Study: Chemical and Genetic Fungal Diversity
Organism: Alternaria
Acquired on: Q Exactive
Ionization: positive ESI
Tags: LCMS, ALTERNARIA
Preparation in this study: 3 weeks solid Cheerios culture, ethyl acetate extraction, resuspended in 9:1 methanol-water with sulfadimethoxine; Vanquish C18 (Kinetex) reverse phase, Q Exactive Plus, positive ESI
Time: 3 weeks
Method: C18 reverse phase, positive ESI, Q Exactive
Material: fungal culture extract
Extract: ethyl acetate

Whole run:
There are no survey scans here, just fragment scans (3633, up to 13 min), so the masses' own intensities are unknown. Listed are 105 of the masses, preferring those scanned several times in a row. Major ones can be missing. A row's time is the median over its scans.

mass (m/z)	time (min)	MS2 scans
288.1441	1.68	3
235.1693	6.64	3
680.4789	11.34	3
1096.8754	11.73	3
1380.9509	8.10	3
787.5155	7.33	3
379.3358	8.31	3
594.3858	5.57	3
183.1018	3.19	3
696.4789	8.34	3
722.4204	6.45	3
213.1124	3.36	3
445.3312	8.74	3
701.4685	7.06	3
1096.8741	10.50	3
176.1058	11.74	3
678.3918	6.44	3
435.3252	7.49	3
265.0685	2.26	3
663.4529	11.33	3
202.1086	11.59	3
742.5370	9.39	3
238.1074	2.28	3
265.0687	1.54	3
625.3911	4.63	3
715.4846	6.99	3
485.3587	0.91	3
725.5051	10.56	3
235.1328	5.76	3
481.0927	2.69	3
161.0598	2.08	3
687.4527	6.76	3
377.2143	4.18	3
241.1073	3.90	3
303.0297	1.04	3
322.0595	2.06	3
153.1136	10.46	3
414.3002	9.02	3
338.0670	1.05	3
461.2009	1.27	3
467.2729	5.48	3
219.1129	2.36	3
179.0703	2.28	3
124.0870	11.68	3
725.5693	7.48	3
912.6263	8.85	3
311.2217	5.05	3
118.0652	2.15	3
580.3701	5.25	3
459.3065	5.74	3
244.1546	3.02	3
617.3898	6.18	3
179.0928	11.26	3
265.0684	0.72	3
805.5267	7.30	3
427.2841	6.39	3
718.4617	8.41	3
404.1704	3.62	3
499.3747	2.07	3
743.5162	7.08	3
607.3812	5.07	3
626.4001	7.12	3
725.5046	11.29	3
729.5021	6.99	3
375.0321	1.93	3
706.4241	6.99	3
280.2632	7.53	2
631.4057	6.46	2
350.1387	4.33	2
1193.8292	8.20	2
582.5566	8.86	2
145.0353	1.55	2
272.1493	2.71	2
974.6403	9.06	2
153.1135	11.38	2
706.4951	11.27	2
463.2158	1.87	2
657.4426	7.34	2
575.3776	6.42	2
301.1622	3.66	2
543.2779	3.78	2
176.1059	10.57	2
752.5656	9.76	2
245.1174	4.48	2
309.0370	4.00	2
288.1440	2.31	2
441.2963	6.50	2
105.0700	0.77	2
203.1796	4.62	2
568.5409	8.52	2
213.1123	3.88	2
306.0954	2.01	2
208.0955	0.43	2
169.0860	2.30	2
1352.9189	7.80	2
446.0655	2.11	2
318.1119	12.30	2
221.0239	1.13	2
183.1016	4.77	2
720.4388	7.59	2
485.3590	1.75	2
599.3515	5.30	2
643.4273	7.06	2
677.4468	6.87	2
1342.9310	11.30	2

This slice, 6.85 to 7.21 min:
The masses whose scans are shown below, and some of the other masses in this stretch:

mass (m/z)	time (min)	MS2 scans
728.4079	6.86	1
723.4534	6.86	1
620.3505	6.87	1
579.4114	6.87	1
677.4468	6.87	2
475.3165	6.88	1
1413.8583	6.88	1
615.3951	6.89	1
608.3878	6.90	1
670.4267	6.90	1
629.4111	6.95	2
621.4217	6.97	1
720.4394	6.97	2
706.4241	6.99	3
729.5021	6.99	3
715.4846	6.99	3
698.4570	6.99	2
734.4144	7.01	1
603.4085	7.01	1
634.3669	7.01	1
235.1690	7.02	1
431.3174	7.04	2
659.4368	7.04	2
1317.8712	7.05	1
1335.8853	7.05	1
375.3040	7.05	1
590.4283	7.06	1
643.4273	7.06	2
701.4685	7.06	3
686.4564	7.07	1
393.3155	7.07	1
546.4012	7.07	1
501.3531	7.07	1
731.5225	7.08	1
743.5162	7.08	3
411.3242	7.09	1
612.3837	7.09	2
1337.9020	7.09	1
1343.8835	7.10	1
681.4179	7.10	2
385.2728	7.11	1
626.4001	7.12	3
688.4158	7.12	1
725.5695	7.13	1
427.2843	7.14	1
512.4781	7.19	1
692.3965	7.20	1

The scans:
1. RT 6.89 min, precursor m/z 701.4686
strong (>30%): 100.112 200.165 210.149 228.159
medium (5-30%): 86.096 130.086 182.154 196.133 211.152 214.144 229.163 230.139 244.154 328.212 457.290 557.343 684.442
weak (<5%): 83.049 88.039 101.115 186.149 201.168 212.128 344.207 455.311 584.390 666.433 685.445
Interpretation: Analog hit: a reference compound | CCC(C)C1C(=O)OC(C(C)C)C(=O)N(C)C(C(C)C)C(=O)OC(C(C)C)C(=O)N(C)C(C(C)C)C(=O)OC(CC(C)C)C(=O)N1C | [M+NH4]+ | delta +15.9949 | +O. That gives C35H61N3O10 ([M+NH4]+). Treat the relationship as a lead only.
Annotated peaks: m/z 83.049 C5H7O+; m/z 86.096 C5H12N+; m/z 100.112 C6H14N+; m/z 182.154 C11H20NO+; m/z 186.149 C10H20NO2+; m/z 196.133 C11H18NO2+; m/z 200.165 C11H22NO2+; m/z 210.149 C12H20NO2+; m/z 212.128 C11H18NO3+; m/z 214.144 C11H20NO3+; m/z 228.159 C12H22NO3+; m/z 230.139 C11H20NO4+; m/z 244.154 C12H22NO4+; m/z 328.212 C17H30NO5+; m/z 344.207 C17H30NO6+; m/z 455.311 C24H43N2O6+; m/z 457.290 C23H41N2O7+; m/z 557.343 C28H49N2O9+ (loss of C7H16N2O); m/z 684.442 C35H62N3O10+ (loss of NH3)

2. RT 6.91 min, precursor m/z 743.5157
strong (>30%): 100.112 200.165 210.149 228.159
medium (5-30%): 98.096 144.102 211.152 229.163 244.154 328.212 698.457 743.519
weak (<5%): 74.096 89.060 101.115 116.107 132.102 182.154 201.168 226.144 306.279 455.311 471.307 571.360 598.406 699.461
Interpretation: Low-mass fragments fit 144.102 C7H14NO2+, 100.112 C6H14N+, 98.096 C6H12N+. Formula: undetermined. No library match.

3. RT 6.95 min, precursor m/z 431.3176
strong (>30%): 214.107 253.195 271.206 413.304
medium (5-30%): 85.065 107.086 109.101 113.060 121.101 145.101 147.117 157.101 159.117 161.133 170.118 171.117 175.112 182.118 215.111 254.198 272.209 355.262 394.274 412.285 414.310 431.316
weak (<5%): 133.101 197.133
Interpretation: C27H43O4+; most likely C27H42O4 as [M+H]+. No structure assigned.
Annotated peaks: m/z 85.065 C5H9O+; m/z 107.086 C8H11+; m/z 109.101 C8H13+; m/z 113.060 C6H9O2+; m/z 121.101 C9H13+; m/z 133.101 C10H13+; m/z 145.101 C11H13+; m/z 147.117 C11H15+; m/z 157.101 C12H13+; m/z 159.117 C12H15+; m/z 161.133 C12H17+; m/z 171.117 C13H15+; m/z 175.112 C12H15O+; m/z 197.133 C15H17+; m/z 253.195 C19H25+ (loss of C8H18O4); m/z 271.206 C19H27O+ (loss of C8H16O3); m/z 355.262 C24H35O2+ (loss of C3H8O2); m/z 413.304 C27H41O3+ (loss of H2O); m/z 431.316 C27H43O4+ precursor

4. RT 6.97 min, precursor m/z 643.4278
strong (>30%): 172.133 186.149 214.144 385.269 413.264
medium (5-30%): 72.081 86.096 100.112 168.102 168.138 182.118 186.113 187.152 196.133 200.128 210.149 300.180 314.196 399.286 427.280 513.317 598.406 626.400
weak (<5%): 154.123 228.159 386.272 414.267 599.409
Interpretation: C32H59N4O9+; most likely C32H55N3O9 as [M+NH4]+. No structure assigned.
Annotated peaks: m/z 72.081 C4H10N+; m/z 86.096 C5H12N+; m/z 100.112 C6H14N+; m/z 154.123 C9H16NO+; m/z 168.102 C9H14NO2+; m/z 168.138 C10H18NO+; m/z 172.133 C9H18NO2+; m/z 182.118 C10H16NO2+; m/z 186.113 C9H16NO3+; m/z 186.149 C10H20NO2+; m/z 196.133 C11H18NO2+; m/z 200.128 C10H18NO3+; m/z 210.149 C12H20NO2+; m/z 214.144 C11H20NO3+; m/z 300.180 C15H26NO5+; m/z 314.196 C16H28NO5+; m/z 385.269 C20H37N2O5+; m/z 399.286 C21H39N2O5+; m/z 413.264 C21H37N2O6+; m/z 427.280 C22H39N2O6+; m/z 513.317 C26H45N2O8+ (loss of C6H14N2O); m/z 598.406 C31H56N3O8+ (loss of CH3NO); m/z 626.400 C32H56N3O9+ (loss of NH3)

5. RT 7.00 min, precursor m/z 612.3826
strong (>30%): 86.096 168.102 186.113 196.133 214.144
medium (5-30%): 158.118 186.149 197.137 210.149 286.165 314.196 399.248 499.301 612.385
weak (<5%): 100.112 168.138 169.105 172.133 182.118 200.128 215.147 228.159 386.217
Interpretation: Level 3: related to the [M+H]+ ion of Enniatin B, CC(C)C1OC(=O)C(C(C)C)N(C)C(=O)C(C(C)C)OC(=O)C(C(C)C)N(C)C(=O)C(C(C)C)OC(=O)C(C(C)C)N(C)C1=O, with -C2H4 (-28.0313 Da). That gives C31H53N3O9 ([M+H]+). The formula is firmer than the structure.
Annotated peaks: m/z 86.096 C5H12N+; m/z 158.118 C8H16NO2+; m/z 168.102 C9H14NO2+; m/z 168.138 C10H18NO+; m/z 186.113 C9H16NO3+; m/z 186.149 C10H20NO2+; m/z 196.133 C11H18NO2+; m/z 214.144 C11H20NO3+; m/z 286.165 C14H24NO5+; m/z 314.196 C16H28NO5+; m/z 386.217 C19H32NO7+; m/z 399.248 C20H35N2O6+; m/z 499.301 C25H43N2O8+ (loss of C6H11NO); m/z 612.385 C31H54N3O9+ precursor

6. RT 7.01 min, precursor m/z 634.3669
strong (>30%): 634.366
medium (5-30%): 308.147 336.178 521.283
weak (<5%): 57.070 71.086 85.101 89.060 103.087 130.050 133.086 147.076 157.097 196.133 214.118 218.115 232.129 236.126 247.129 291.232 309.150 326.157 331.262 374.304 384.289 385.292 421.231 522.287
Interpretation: Appears at about the same time as scan 5, and the two masses fit one molecule, C31H53N3O9, as [M+H]+ there and [M+Na]+ here. [M+Na]+ of C31H53N3O9; a weak lead is CC1OC(=O)C(C(C)C)N(C)C(=O)C(C(C)C)OC(=O)C(C(C)C)N(C)C(=O)C(C(C)C)OC(=O)C(C(C)C)N(C)C1=O or something close to it. Class: Peptidomimetics.
Annotated peaks: m/z 57.070 C4H9+; m/z 71.086 C5H11+; m/z 85.101 C6H13+; m/z 103.087 C4H11N2O+; m/z 130.050 C5H8NO3+; m/z 147.076 C5H11N2O3+; m/z 157.097 C7H13N2O2+; m/z 196.133 C11H18NO2+; m/z 214.118 C9H16N3O3+; m/z 218.115 C11H17NNaO2+; m/z 232.129 C9H18N3O4+; m/z 236.126 C11H19NNaO3+; m/z 247.129 C10H19N2O5+; m/z 291.232 C19H31O2+; m/z 308.147 C14H23NNaO5+; m/z 421.231 C20H34N2NaO6+; m/z 521.283 C25H42N2NaO8+ (loss of C6H11NO); m/z 634.366 C31H53N3NaO9+ precursor
Ranked candidates for C31H53N3O9 [M+Na]+: CC1OC(=O)C(C(C)C)N(C)C(=O)C(C(C)C)OC(=O)C(C(C)C)N(C)C(=O)C(C(C)C)OC(=O)C(C(C)C)N(C)C1=O: 13%; enniatin J1, CC(C)C1OC(=O)C(C(C)C)N(C)C(=O)C(C(C)C)OC(=O)C(C(C)C)N(C)C(=O)C(C(C)C)OC(=O)C(C)N(C)C1=O: 6%; other: 81%

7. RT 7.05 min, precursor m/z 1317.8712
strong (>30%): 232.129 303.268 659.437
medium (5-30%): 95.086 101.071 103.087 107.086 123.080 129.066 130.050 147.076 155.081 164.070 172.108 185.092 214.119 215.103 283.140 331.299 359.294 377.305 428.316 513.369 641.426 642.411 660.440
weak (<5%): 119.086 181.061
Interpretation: C72H117N8O14+; most likely C36H58N4O7 as [2M+H]+. No structure assigned. Another ion of the same compound would help confirm this.
Annotated peaks: m/z 95.086 C7H11+; m/z 101.071 C4H9N2O+; m/z 103.087 C4H11N2O+; m/z 107.086 C8H11+; m/z 119.086 C9H11+; m/z 123.080 C8H11O+; m/z 129.066 C5H9N2O2+; m/z 130.050 C5H8NO3+; m/z 147.076 C5H11N2O3+; m/z 155.081 C7H11N2O2+; m/z 164.070 C9H10NO2+; m/z 172.108 C7H14N3O2+; m/z 181.061 C8H9N2O3+; m/z 185.092 C8H13N2O3+; m/z 214.119 C9H16N3O3+; m/z 215.103 C9H15N2O4+; m/z 232.129 C9H18N3O4+; m/z 303.268 C21H35O+; m/z 331.299 C23H39O+; m/z 359.294 C24H39O2+; m/z 377.305 C24H41O3+; m/z 428.316 C27H42NO3+

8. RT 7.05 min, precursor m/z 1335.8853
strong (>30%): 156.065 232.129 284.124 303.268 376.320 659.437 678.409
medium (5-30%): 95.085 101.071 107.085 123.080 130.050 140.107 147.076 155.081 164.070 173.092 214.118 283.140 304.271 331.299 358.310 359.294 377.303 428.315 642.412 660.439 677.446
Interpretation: [2M+H]+ of C35H61N3O9; a weak lead is CCC(C)C1C(=O)OC(C(C)C)C(=O)N(C)C(CC(C)C)C(=O)OC(C(C)C)C(=O)N(C)C(C(C)C)C(=O)OC(C(C)C)C(=O)N1C or something close to it. Another ion of the same compound would help confirm this.
Annotated peaks: m/z 95.085 C7H11+; m/z 101.071 C4H9N2O+; m/z 107.085 C8H11+; m/z 123.080 C8H11O+; m/z 130.050 C5H8NO3+; m/z 140.107 C8H14NO+; m/z 147.076 C5H11N2O3+; m/z 155.081 C7H11N2O2+; m/z 156.065 C7H10NO3+; m/z 164.070 C9H10NO2+; m/z 173.092 C7H13N2O3+; m/z 214.118 C9H16N3O3+; m/z 232.129 C9H18N3O4+; m/z 284.124 C12H18N3O5+; m/z 303.268 C21H35O+; m/z 331.299 C23H39O+; m/z 358.310 C24H40NO+; m/z 359.294 C24H39O2+; m/z 376.320 C24H42NO2+; m/z 428.315 C27H42NO3+

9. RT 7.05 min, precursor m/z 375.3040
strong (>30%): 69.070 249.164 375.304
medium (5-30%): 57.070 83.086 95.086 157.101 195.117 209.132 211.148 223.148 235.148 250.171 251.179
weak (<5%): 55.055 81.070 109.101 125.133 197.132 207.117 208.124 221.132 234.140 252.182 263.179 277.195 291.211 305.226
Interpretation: Ion formula C28H39+; adduct and structure open.
Annotated peaks: m/z 55.055 C4H7+; m/z 57.070 C4H9+; m/z 69.070 C5H9+; m/z 81.070 C6H9+; m/z 83.086 C6H11+; m/z 95.086 C7H11+; m/z 109.101 C8H13+; m/z 125.133 C9H17+; m/z 157.101 C12H13+; m/z 195.117 C15H15+ (loss of C13H24); m/z 197.132 C15H17+ (loss of C13H22); m/z 207.117 C16H15+ (loss of C12H24); m/z 209.132 C16H17+ (loss of C12H22); m/z 211.148 C16H19+ (loss of C12H20); m/z 221.132 C17H17+ (loss of C11H22); m/z 223.148 C17H19+ (loss of C11H20); m/z 235.148 C18H19+ (loss of C10H20); m/z 249.164 C19H21+ (loss of C9H18); m/z 250.171 C19H22+•; m/z 251.179 C19H23+ (loss of C9H16); m/z 263.179 C20H23+ (loss of C8H16); m/z 277.195 C21H25+ (loss of C7H14); m/z 291.211 C22H27+ (loss of C6H12); m/z 305.226 C23H29+ (loss of C5H10); m/z 375.304 C28H39+ precursor

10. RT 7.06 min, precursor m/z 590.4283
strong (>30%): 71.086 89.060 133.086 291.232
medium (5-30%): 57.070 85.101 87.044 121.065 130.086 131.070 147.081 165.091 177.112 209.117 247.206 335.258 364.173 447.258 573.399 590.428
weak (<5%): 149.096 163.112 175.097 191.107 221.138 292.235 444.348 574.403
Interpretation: Ion formula C31H60NO9+; adduct and structure open.
Annotated peaks: m/z 57.070 C4H9+; m/z 71.086 C5H11+; m/z 85.101 C6H13+; m/z 87.044 C4H7O2+; m/z 121.065 C8H9O+; m/z 131.070 C6H11O3+; m/z 147.081 C10H11O+; m/z 165.091 C10H13O2+; m/z 209.117 C12H17O3+; m/z 247.206 C17H27O+; m/z 291.232 C19H31O2+; m/z 447.258 C22H39O9+ (loss of C9H21N); m/z 573.399 C31H57O9+ (loss of NH3); m/z 590.428 C31H60NO9+ precursor

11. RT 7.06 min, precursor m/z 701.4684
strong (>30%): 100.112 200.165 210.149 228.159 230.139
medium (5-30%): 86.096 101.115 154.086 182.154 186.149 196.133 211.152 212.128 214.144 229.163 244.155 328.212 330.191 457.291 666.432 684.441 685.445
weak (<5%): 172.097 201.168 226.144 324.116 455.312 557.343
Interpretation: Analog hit: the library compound | CCC(C)C1C(=O)OC(C(C)C)C(=O)N(C)C(C(C)C)C(=O)OC(C(C)C)C(=O)N(C)C(C(C)C)C(=O)OC(CC(C)C)C(=O)N1C | [M+NH4]+ | delta +15.9949 | +O. So [M+NH4]+ of C35H61N3O10. The formula is firmer than the structure.
Annotated peaks: m/z 86.096 C5H12N+; m/z 100.112 C6H14N+; m/z 182.154 C11H20NO+; m/z 186.149 C10H20NO2+; m/z 196.133 C11H18NO2+; m/z 200.165 C11H22NO2+; m/z 210.149 C12H20NO2+; m/z 212.128 C11H18NO3+; m/z 214.144 C11H20NO3+; m/z 226.144 C12H20NO3+; m/z 228.159 C12H22NO3+; m/z 230.139 C11H20NO4+; m/z 244.155 C12H22NO4+; m/z 328.212 C17H30NO5+; m/z 455.312 C24H43N2O6+; m/z 457.291 C23H41N2O7+; m/z 557.343 C28H49N2O9+ (loss of C7H16N2O); m/z 684.441 C35H62N3O10+ (loss of NH3)

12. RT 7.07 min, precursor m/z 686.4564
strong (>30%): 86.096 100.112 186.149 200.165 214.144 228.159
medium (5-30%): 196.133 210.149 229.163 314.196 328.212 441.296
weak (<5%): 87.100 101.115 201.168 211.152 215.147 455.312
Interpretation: C35H64N3O10+; most likely C35H63N3O10 as [M+H]+. No structure assigned.
Annotated peaks: m/z 86.096 C5H12N+; m/z 100.112 C6H14N+; m/z 186.149 C10H20NO2+; m/z 196.133 C11H18NO2+; m/z 200.165 C11H22NO2+; m/z 210.149 C12H20NO2+; m/z 214.144 C11H20NO3+; m/z 228.159 C12H22NO3+; m/z 314.196 C16H28NO5+; m/z 328.212 C17H30NO5+; m/z 441.296 C23H41N2O6+

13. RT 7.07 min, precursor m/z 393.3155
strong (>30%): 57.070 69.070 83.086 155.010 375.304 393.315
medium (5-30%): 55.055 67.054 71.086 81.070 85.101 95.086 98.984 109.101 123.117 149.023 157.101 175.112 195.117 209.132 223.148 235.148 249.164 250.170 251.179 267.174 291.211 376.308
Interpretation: Ion formula C28H41O+; adduct and structure open.
Annotated peaks: m/z 55.055 C4H7+; m/z 57.070 C4H9+; m/z 67.054 C5H7+; m/z 69.070 C5H9+; m/z 71.086 C5H11+; m/z 81.070 C6H9+; m/z 83.086 C6H11+; m/z 85.101 C6H13+; m/z 95.086 C7H11+; m/z 109.101 C8H13+; m/z 123.117 C9H15+; m/z 157.101 C12H13+; m/z 175.112 C12H15O+; m/z 195.117 C15H15+ (loss of C13H26O); m/z 209.132 C16H17+ (loss of C12H24O); m/z 223.148 C17H19+ (loss of C11H22O); m/z 235.148 C18H19+ (loss of C10H22O); m/z 249.164 C19H21+ (loss of C9H20O); m/z 251.179 C19H23+ (loss of C9H18O); m/z 267.174 C19H23O+ (loss of C9H18); m/z 291.211 C22H27+ (loss of C6H14O); m/z 375.304 C28H39+ (loss of H2O); m/z 393.315 C28H41O+ precursor

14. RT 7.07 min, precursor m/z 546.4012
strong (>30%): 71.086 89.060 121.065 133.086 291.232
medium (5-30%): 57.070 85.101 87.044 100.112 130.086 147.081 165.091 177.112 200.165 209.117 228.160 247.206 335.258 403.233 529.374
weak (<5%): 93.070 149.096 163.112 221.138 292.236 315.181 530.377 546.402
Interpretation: Ion formula C29H56NO8+; adduct and structure open.
Annotated peaks: m/z 57.070 C4H9+; m/z 71.086 C5H11+; m/z 85.101 C6H13+; m/z 87.044 C4H7O2+; m/z 121.065 C8H9O+; m/z 147.081 C10H11O+; m/z 165.091 C10H13O2+; m/z 200.165 C11H22NO2+; m/z 209.117 C12H17O3+; m/z 228.160 C12H22NO3+; m/z 247.206 C17H27O+; m/z 291.232 C19H31O2+; m/z 403.233 C20H35O8+ (loss of C9H21N); m/z 529.374 C29H53O8+ (loss of NH3); m/z 546.402 C29H56NO8+ precursor

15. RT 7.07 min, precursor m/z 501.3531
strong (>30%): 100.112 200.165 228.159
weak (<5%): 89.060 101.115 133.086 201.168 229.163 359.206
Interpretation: Tentative formulas, best first: C26H49N2O7+ 0.63. Assuming C26H49N2O7+: fragments: 228.159 C12H22NO3+, 200.165 C11H22NO2+, 100.112 C6H14N+. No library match.

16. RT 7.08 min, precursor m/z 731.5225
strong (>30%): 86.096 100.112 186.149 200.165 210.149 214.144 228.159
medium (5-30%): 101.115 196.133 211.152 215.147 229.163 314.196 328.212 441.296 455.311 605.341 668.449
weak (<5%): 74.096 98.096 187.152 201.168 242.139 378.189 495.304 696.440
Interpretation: Low-mass fragments fit 100.112 C6H14N+, 86.096 C5H12N+. Often a marker: 86.096 (leucine or isoleucine immonium); isomers are possible. Formula: undetermined. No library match.

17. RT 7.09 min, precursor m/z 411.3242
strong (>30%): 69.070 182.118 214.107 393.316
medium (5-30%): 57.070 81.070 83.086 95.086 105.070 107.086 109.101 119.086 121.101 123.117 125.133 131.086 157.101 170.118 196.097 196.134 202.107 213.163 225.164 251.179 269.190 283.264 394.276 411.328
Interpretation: Ion formula C28H43O2+; adduct and structure open. A better scan would help confirm this.
Annotated peaks: m/z 57.070 C4H9+; m/z 69.070 C5H9+; m/z 81.070 C6H9+; m/z 83.086 C6H11+; m/z 95.086 C7H11+; m/z 105.070 C8H9+; m/z 107.086 C8H11+; m/z 109.101 C8H13+; m/z 119.086 C9H11+; m/z 121.101 C9H13+; m/z 123.117 C9H15+; m/z 125.133 C9H17+; m/z 131.086 C10H11+; m/z 157.101 C12H13+; m/z 213.163 C16H21+ (loss of C12H22O2); m/z 225.164 C17H21+ (loss of C11H22O2); m/z 251.179 C19H23+ (loss of C9H20O2); m/z 269.190 C19H25O+ (loss of C9H18O); m/z 283.264 C18H35O2+ (loss of C10H8); m/z 393.316 C28H41O+ (loss of H2O); m/z 411.328 C28H43O2+ precursor

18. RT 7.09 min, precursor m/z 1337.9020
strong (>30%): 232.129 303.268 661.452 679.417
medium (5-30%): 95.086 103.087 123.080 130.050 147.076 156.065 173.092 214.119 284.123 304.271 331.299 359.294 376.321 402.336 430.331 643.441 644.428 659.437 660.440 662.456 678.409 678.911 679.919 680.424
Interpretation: Low-mass fragments fit 173.092 C7H13N2O3+, 156.065 C7H10NO3+, 147.076 C5H11N2O3+, 130.050 C5H8NO3+, 123.080 C8H11O+, 103.087 C4H11N2O+, 95.086 C7H11+. Formula: undetermined. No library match.

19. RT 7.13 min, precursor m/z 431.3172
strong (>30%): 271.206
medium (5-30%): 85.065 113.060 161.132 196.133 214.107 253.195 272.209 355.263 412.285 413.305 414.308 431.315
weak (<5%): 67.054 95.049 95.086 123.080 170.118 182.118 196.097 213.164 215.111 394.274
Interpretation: C27H43O4+; most likely C27H42O4 as [M+H]+. No structure assigned.
Annotated peaks: m/z 85.065 C5H9O+; m/z 113.060 C6H9O2+; m/z 161.132 C12H17+; m/z 253.195 C19H25+ (loss of C8H18O4); m/z 271.206 C19H27O+ (loss of C8H16O3); m/z 355.263 C24H35O2+ (loss of C3H8O2); m/z 413.305 C27H41O3+ (loss of H2O); m/z 431.315 C27H43O4+ precursor

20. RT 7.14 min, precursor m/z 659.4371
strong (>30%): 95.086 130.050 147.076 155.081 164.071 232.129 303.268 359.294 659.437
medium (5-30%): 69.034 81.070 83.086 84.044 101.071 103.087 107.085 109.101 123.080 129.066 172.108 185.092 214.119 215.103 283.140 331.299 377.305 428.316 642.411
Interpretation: Appears at about the same time as scan 7, and together they fit one molecule, C36H58N4O7, as [2M+H]+ there and [M+H]+ here. [M+H]+ of C36H58N4O7; a weak lead is Fusaristatin A, C=C1NC(=O)C(C)C(CCC(C)C(=O)C=CC(C)=CCCC(C)CCCCCC)OC(=O)C(CCC(N)=O)NC(=O)C(C)CNC1=O or something close to it.
Annotated peaks: m/z 69.034 C4H5O+; m/z 81.070 C6H9+; m/z 83.086 C6H11+; m/z 84.044 C4H6NO+; m/z 95.086 C7H11+; m/z 101.071 C4H9N2O+; m/z 103.087 C4H11N2O+; m/z 107.085 C8H11+; m/z 109.101 C8H13+; m/z 123.080 C8H11O+; m/z 129.066 C5H9N2O2+; m/z 130.050 C5H8NO3+; m/z 147.076 C5H11N2O3+; m/z 155.081 C7H11N2O2+; m/z 164.071 C9H10NO2+; m/z 172.108 C7H14N3O2+; m/z 185.092 C8H13N2O3+; m/z 214.119 C9H16N3O3+; m/z 215.103 C9H15N2O4+; m/z 232.129 C9H18N3O4+; m/z 283.140 C12H19N4O4+; m/z 303.268 C21H35O+; m/z 331.299 C23H39O+; m/z 359.294 C24H39O2+; m/z 377.305 C24H41O3+; m/z 428.316 C27H42NO3+; m/z 642.411 C36H56N3O7+ (loss of NH3); m/z 659.437 C36H59N4O7+ precursor

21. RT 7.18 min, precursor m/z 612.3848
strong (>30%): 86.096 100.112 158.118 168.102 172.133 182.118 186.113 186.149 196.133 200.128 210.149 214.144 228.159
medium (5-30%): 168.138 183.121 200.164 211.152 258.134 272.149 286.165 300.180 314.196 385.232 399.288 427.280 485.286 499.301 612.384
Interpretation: Elutes with scan 6, and the two masses fit one molecule, C31H53N3O9, as [M+Na]+ there and [M+H]+ here. So this ion is probably C31H54N3O9+.
Annotated peaks: m/z 86.096 C5H12N+; m/z 100.112 C6H14N+; m/z 158.118 C8H16NO2+; m/z 168.102 C9H14NO2+; m/z 168.138 C10H18NO+; m/z 172.133 C9H18NO2+; m/z 182.118 C10H16NO2+; m/z 186.113 C9H16NO3+; m/z 186.149 C10H20NO2+; m/z 196.133 C11H18NO2+; m/z 200.128 C10H18NO3+; m/z 200.164 C11H22NO2+; m/z 210.149 C12H20NO2+; m/z 214.144 C11H20NO3+; m/z 228.159 C12H22NO3+; m/z 258.134 C12H20NO5+; m/z 272.149 C13H22NO5+; m/z 286.165 C14H24NO5+; m/z 300.180 C15H26NO5+; m/z 314.196 C16H28NO5+; m/z 385.232 C19H33N2O6+; m/z 427.280 C22H39N2O6+ (loss of C9H15NO3); m/z 485.286 C24H41N2O8+ (loss of C7H13NO); m/z 499.301 C25H43N2O8+ (loss of C6H11NO); m/z 612.384 C31H54N3O9+ precursor

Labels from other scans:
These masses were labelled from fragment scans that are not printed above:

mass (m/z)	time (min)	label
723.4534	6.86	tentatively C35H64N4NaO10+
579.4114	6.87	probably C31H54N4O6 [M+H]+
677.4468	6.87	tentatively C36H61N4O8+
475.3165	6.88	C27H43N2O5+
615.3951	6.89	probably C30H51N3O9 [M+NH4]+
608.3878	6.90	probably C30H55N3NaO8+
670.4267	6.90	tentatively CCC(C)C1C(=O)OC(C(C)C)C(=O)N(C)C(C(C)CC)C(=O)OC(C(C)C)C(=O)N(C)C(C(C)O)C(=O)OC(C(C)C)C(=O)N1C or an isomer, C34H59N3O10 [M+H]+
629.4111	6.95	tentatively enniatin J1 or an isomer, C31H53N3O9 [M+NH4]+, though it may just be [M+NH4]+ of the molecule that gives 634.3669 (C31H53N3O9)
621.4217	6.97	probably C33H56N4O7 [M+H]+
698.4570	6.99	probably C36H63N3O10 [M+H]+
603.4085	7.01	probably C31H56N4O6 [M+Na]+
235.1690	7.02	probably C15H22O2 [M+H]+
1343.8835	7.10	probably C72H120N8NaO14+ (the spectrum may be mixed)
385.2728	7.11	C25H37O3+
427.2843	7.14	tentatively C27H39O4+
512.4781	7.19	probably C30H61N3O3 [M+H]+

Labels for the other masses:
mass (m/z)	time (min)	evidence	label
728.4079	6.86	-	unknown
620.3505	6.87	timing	probably [M+Na]+ of the molecule that gives 615.3951 (C30H51N3O9)
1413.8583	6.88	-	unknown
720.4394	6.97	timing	probably [M+Na]+ of the molecule that gives 698.4570 (C36H63N3O10)
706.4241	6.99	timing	probably [M+Na]+ of the molecule that gives 701.4685 (C35H61N3O10)
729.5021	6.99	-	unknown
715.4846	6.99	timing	probably [M+NH4]+ of the molecule that gives 698.4570 (C36H63N3O10)
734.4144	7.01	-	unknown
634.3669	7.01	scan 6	tentatively CC1OC(=O)C(C(C)C)N(C)C(=O)C(C(C)C)OC(=O)C(C(C)C)N(C)C(=O)C(C(C)C)OC(=O)C(C(C)C)N(C)C1=O or an isomer, C31H53N3O9 [M+Na]+
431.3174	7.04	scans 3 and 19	probably C27H42O4 [M+H]+
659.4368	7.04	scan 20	tentatively Fusaristatin A or an isomer, C36H58N4O7 [M+H]+
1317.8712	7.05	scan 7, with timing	probably [2M+H]+ of the molecule that gives 659.4368 (tentatively Fusaristatin A or an isomer)
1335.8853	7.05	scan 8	tentatively CCC(C)C1C(=O)OC(C(C)C)C(=O)N(C)C(CC(C)C)C(=O)OC(C(C)C)C(=O)N(C)C(C(C)C)C(=O)OC(C(C)C)C(=O)N1C or an isomer, C35H61N3O9 [2M+H]+
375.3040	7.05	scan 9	C28H39+
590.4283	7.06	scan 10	C31H60NO9+
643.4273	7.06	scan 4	probably C32H55N3O9 [M+NH4]+
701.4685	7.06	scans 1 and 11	probably C35H61N3O10 [M+NH4]+
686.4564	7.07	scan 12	probably C35H63N3O10 [M+H]+
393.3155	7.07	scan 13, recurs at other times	C28H41O+ (perhaps background, or a peak's tail)
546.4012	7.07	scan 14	C29H56NO8+
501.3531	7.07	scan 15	unknown
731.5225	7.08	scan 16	unknown
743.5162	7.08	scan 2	unknown
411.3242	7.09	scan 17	probably C28H43O2+
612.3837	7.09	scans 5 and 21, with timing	probably [M+H]+ of the molecule that gives 634.3669 (C31H53N3O9)
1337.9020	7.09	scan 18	unknown
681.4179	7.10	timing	probably [M+Na]+ of the molecule that gives 659.4368 (tentatively Fusaristatin A or an isomer)
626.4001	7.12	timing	probably [M+H]+ of the molecule that gives 643.4273 (C32H55N3O9)
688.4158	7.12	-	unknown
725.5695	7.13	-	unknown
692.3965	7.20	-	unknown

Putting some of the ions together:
- At 6.89 min, 2 masses probably come from one molecule, C30H51N3O9: 615.3951 [M+NH4]+ and 620.3505 [M+Na]+.
- At 6.99 min, 3 masses probably come from one molecule, C36H63N3O10: 698.4570 [M+H]+, 720.4394 [M+Na]+ and 715.4846 [M+NH4]+.
- At 7.01 min, 2 masses probably come from one molecule, tentatively CC1OC(=O)C(C(C)C)N(C)C(=O)C(C(C)C)OC(=O)C(C(C)C)N(C)C(=O)C(C(C)C)OC(=O)C(C(C)C)N(C)C1=O or an isomer (C31H53N3O9): 634.3669 [M+Na]+ and 612.3837 [M+H]+.
- At 7.04 min, 3 masses probably come from one molecule, tentatively Fusaristatin A or an isomer (C36H58N4O7): 659.4368 [M+H]+, 681.4179 [M+Na]+ and 1317.8712 [2M+H]+.
- At 7.06 min, 2 masses probably come from one molecule, C32H55N3O9: 643.4273 [M+NH4]+ and 626.4001 [M+H]+.
- At 7.06 min, 2 masses probably come from one molecule, C35H61N3O10: 701.4685 [M+NH4]+ and 706.4241 [M+Na]+.